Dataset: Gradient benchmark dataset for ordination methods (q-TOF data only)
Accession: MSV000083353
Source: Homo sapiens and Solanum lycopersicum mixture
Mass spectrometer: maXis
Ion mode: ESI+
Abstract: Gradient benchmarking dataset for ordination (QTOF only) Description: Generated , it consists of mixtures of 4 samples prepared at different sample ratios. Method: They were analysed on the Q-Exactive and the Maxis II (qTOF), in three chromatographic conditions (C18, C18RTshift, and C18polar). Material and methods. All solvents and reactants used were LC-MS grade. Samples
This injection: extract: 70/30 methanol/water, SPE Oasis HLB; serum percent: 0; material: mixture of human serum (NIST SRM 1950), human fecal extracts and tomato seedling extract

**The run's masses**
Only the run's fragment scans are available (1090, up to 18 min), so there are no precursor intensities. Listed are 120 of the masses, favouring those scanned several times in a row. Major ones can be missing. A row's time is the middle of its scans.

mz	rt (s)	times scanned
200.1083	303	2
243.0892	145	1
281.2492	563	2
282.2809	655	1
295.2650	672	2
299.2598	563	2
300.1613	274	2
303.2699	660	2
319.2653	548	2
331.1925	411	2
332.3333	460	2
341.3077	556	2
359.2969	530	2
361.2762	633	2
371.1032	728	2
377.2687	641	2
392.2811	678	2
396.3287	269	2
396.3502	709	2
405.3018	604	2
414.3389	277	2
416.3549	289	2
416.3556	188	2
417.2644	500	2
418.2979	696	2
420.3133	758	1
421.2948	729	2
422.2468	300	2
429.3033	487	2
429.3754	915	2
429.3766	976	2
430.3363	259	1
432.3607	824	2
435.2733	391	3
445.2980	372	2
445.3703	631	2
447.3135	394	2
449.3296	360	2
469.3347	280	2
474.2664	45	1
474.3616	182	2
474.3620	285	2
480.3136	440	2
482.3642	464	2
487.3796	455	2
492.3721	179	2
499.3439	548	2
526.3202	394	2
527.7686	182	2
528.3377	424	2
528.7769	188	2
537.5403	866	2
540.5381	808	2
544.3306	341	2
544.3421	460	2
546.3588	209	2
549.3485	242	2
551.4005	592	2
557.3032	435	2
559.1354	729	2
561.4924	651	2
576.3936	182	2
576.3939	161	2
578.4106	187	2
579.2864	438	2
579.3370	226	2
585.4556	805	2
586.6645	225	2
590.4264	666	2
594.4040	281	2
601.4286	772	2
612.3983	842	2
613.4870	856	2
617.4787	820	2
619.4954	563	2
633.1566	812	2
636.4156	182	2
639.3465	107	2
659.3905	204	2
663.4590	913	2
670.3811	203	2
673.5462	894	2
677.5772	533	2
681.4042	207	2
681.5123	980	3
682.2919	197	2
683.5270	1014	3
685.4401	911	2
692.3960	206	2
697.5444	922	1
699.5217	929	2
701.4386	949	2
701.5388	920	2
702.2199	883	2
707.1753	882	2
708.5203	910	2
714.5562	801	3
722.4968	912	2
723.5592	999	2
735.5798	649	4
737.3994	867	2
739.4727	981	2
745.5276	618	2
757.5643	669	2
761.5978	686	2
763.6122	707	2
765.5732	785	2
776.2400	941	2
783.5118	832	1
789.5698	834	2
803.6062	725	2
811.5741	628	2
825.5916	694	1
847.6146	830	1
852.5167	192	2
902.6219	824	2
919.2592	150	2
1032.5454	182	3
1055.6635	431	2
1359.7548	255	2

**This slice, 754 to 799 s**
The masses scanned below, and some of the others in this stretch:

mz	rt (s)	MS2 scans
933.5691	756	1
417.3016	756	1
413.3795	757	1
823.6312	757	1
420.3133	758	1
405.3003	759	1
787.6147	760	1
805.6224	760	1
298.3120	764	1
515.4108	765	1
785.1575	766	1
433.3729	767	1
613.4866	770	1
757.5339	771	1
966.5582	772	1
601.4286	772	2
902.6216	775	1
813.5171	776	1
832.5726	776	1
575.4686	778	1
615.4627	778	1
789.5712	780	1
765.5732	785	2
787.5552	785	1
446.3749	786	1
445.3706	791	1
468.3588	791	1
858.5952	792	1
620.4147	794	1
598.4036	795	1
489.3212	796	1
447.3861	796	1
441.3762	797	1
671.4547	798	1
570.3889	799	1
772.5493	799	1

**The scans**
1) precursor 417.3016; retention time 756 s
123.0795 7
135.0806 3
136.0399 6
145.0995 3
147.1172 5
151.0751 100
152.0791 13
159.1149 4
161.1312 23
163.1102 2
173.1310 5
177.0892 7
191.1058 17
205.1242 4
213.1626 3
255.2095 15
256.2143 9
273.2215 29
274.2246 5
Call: Ranked ion formulas (unconfirmed): C26H41O4+ 0.42. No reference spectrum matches.

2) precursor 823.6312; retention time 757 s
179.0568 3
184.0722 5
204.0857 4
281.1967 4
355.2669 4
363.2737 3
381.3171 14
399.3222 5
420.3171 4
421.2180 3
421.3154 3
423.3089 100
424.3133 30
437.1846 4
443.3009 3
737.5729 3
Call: Tentative composition C46H88NaO10+. This scan alone may not settle the call.
Fragment ions:
- m/z 399.3222 C25H44NaO2+

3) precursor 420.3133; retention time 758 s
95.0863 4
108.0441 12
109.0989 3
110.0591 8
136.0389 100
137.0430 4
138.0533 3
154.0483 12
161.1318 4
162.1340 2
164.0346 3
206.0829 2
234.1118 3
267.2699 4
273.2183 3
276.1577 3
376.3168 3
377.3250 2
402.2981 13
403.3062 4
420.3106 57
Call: [M+H]+ of C25H41NO4; probably 2-hydroxy-5-(octadecanoylamino)benzoic acid, CCCCCCCCCCCCCCCCCC(=O)Nc1ccc(O)c(C(=O)O)c1 or a near isomer. Class: Benzene and substituted derivatives.
Fragment ions:
- m/z 420.3106 C25H42NO4+ precursor
- m/z 402.2981 C25H40NO3+ (H2O lost)
- m/z 161.1318 C12H17+
- m/z 136.0389 C7H6NO2+
- m/z 110.0591 C6H8NO+
- m/z 108.0441 C6H6NO+
- m/z 95.0863 C7H11+

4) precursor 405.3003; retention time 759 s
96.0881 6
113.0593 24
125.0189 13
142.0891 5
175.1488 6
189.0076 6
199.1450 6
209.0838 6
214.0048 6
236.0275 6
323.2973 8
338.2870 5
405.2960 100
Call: The ion is C23H42NaO4+. This ion alone may not settle the call.

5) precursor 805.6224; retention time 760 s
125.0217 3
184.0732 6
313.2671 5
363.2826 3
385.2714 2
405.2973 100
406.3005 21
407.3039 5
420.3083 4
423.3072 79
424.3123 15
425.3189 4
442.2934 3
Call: Tentative composition C46H86NaO9+. This ion alone may not settle the call.
Fragment ions:
- m/z 423.3072 C23H44NaO5+

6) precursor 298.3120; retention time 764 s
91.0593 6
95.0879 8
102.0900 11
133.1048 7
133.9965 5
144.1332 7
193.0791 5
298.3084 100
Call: Tentative composition C19H40NO+.

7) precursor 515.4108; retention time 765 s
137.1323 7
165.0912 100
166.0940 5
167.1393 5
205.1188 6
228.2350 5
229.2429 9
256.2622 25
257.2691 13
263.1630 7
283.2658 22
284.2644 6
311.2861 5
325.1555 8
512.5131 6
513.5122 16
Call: Tentative composition C33H55O4+.
Fragment ions:
- m/z 263.1630 C16H23O3+
- m/z 165.0912 C10H13O2+
- m/z 137.1323 C10H17+

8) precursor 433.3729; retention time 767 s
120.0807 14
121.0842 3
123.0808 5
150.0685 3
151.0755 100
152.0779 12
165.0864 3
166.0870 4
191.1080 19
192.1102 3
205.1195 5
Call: Small ions: 151.0755 C9H11O2+, 120.0807 C8H10N+. No confident formula. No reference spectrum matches.

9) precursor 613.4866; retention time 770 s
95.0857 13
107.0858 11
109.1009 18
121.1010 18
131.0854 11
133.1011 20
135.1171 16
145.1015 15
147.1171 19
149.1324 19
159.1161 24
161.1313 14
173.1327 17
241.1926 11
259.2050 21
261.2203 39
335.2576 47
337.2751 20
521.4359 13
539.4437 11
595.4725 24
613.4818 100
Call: The ion is C39H65O5+.
Fragment ions:
- m/z 613.4818 C39H65O5+ precursor
- m/z 595.4725 C39H63O4+ (H2O lost)
- m/z 539.4437 C36H59O3+ (C3H6O2 lost)
- m/z 521.4359 C36H57O2+ (C3H8O3 lost)
- m/z 335.2576 C21H35O3+
- m/z 261.2203 C18H29O+
- m/z 259.2050 C18H27O+
- m/z 173.1327 C13H17+
- m/z 161.1313 C12H17+
- m/z 159.1161 C12H15+
- m/z 149.1324 C11H17+
- m/z 147.1171 C11H15+
- m/z 145.1015 C11H13+
- m/z 135.1171 C10H15+
- m/z 133.1011 C10H13+
- m/z 131.0854 C10H11+
- m/z 121.1010 C9H13+
- m/z 109.1009 C8H13+
- m/z 107.0858 C8H11+
- m/z 95.0857 C7H11+

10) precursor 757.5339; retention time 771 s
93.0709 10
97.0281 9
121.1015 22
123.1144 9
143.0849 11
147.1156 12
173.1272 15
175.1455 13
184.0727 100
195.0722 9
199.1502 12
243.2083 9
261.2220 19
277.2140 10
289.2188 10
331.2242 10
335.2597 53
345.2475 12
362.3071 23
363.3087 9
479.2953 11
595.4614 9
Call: Small ions: 143.0849 C11H11+, 121.1015 C9H13+, 97.0281 C5H5O2+. No confident formula. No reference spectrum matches.

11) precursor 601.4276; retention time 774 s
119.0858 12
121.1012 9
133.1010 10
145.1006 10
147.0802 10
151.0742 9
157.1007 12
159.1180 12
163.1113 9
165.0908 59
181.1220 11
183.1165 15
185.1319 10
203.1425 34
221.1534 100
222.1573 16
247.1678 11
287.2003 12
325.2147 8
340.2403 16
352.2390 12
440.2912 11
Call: Tentative composition C40H57O4+.
Fragment ions:
- m/z 440.2912 C28H40O4+•
- m/z 352.2390 C24H32O2+•
- m/z 340.2403 C23H32O2+•
- m/z 325.2147 C22H29O2+
- m/z 287.2003 C19H27O2+
- m/z 247.1678 C16H23O2+
- m/z 221.1534 C14H21O2+
- m/z 203.1425 C14H19O+
- m/z 185.1319 C14H17+
- m/z 183.1165 C14H15+
- m/z 181.1220 C11H17O2+
- m/z 165.0908 C10H13O2+
- m/z 163.1113 C11H15O+
- m/z 157.1007 C12H13+
- m/z 151.0742 C9H11O2+
- m/z 147.0802 C10H11O+
- m/z 145.1006 C11H13+
- m/z 133.1010 C10H13+
- m/z 121.1012 C9H13+
- m/z 119.0858 C9H11+

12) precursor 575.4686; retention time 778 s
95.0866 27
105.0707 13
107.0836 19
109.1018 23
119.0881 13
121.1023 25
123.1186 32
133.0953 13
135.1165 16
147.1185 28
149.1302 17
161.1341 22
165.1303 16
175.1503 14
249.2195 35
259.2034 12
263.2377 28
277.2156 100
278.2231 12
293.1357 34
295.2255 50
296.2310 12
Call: Tentative composition C36H63O5+. This scan alone may not settle the call.

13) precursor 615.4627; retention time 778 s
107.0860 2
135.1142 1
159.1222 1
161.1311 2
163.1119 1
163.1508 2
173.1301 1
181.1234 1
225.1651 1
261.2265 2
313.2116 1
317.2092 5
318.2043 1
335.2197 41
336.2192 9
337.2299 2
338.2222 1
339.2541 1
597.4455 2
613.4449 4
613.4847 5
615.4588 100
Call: Tentative composition C36H64NaO6+.
Fragment ions:
- m/z 615.4588 C36H64NaO6+ precursor
- m/z 597.4455 C36H62NaO5+ (H2O lost)

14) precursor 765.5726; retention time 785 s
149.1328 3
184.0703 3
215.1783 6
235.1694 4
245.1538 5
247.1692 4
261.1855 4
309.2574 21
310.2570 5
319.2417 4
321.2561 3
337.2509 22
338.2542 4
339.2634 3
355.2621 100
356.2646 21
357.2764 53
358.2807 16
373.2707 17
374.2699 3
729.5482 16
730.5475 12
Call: Tentative composition C48H77O7+.
Fragment ions:
- m/z 355.2621 C24H35O2+
- m/z 337.2509 C24H33O+
- m/z 319.2417 C24H31+
- m/z 309.2574 C23H33+
- m/z 247.1692 C16H23O2+
- m/z 245.1538 C16H21O2+
- m/z 215.1783 C16H23+
Possible structures for C48H76O7 [M+H]+ (probability):
- CC(CCC(=O)OC1CCC2(C)C(CCC3C2CC(O)C2(C)C(C(C)CCC(=O)O)CCC32)C1)C1CCC2C3CCC4CC(O)CCC4(C)C3CC(=O)C12C: 16%
- other: 84%

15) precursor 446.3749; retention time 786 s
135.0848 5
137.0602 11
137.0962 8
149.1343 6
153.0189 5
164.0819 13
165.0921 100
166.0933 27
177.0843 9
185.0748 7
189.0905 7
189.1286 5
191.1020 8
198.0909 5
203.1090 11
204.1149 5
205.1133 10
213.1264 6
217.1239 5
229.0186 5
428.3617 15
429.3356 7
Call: Tentative composition C29H49O3+. What was isolated is the M+1 isotope of that ion.

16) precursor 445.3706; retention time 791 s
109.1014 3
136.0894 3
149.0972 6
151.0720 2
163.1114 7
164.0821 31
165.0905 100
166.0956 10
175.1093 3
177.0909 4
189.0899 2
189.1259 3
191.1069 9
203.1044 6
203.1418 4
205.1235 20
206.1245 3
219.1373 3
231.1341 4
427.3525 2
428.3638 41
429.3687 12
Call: C29H49O3+; most likely C29H48O3 as [M+H]+. No structure assigned.
Fragment ions:
- m/z 428.3638 C29H48O2+•
- m/z 191.1069 C12H15O2+
- m/z 177.0909 C11H13O2+
- m/z 165.0905 C10H13O2+
- m/z 164.0821 C10H12O2+•
- m/z 163.1114 C11H15O+
Possible structures for C29H48O3 [M+H]+ (probability):
- Cc1c(C)c2c(c(C)c1O)CC(=O)C(C)(CCCC(C)CCCC(C)CCCC(C)C)O2: 17%
- Cc1c(C)c2c(c(C)c1O)CCC(C)(CCCC(C)CCCC(C)CCCC1(C)CO1)O2 (in silico): 6%
- other: 77%

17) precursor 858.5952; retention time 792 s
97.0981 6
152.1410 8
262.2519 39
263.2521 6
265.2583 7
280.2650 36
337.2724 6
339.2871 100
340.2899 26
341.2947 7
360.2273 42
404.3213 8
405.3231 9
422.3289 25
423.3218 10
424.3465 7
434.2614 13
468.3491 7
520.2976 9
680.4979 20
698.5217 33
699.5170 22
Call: Tentatively CCCCCCCCC=CCCCCCCCC(=O)OCC(COP(=O)(O)OCCNC(=O)CCCC(=O)O)OC(=O)CCCCCCCC=CCCCCCCCC or a related isomer (C46H84NO11P, [M+H]+).
Fragment ions:
- m/z 680.4979 C39H71NO6P+
- m/z 423.3218 C22H48O5P+
- m/z 360.2273 C22H32O4+•
- m/z 339.2871 C21H39O3+
- m/z 337.2724 C21H37O3+
- m/z 262.2519 C18H32N+

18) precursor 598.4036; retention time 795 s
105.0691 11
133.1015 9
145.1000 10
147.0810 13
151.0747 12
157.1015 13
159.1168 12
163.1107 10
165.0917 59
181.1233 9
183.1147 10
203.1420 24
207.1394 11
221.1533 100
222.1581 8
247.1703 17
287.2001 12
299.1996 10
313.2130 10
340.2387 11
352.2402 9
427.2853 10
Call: Small ions: 159.1168 C12H15+, 157.1015 C12H13+, 133.1015 C10H13+, 105.0691 C8H9+. No confident formula. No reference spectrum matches.

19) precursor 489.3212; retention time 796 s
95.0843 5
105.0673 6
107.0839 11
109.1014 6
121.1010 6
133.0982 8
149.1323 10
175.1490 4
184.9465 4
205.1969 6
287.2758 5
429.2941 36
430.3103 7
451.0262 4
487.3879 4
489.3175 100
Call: Tentative composition C27H46NaO6+.

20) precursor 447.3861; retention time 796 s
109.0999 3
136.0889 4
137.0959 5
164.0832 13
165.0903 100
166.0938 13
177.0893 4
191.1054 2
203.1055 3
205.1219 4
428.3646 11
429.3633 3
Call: Tentative composition C29H51O3+. This ion alone may not settle the call.
Fragment ions:
- m/z 428.3646 C29H48O2+•
- m/z 205.1219 C13H17O2+
- m/z 165.0903 C10H13O2+
- m/z 164.0832 C10H12O2+•
- m/z 137.0959 C9H13O+

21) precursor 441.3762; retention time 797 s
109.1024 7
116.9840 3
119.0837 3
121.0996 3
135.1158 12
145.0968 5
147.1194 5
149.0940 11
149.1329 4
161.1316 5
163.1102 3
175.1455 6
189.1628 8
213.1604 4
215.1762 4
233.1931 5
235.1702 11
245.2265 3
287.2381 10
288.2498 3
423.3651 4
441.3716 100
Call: C30H49O2+; most likely C30H48O2 as [M+H]+. No structure assigned.

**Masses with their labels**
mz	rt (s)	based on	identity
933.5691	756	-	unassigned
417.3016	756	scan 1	unassigned
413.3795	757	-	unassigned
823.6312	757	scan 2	tentatively C46H88NaO10+
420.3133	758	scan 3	likely 2-hydroxy-5-(octadecanoylamino)benzoic acid or an isomer, C25H41NO4 [M+H]+
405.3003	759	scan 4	probably C23H42NaO4+
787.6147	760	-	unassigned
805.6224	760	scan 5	tentatively C46H86NaO9+
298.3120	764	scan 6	tentatively C19H40NO+
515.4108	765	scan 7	tentatively C33H55O4+
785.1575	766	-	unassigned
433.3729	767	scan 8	unassigned
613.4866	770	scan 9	C39H65O5+
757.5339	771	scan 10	unassigned
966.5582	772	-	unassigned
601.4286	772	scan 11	tentatively C40H57O4+
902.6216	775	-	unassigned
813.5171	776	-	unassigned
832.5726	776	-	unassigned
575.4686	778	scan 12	tentatively C36H63O5+
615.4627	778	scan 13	tentatively C36H64NaO6+
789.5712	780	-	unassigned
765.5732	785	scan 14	tentatively C48H77O7+
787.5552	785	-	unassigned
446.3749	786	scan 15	perhaps an isotope peak of C29H49O3+
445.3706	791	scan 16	probably C29H48O3 [M+H]+
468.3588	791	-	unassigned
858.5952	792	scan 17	tentatively CCCCCCCCC=CCCCCCCCC(=O)OCC(COP(=O)(O)OCCNC(=O)CCCC(=O)O)OC(=O)CCCCCCCC=CCCCCCCCC or an isomer, C46H84NO11P [M+H]+
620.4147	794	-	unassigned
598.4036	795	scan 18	unassigned
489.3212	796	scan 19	tentatively C27H46NaO6+
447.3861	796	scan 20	tentatively C29H51O3+
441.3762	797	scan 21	probably C30H48O2 [M+H]+
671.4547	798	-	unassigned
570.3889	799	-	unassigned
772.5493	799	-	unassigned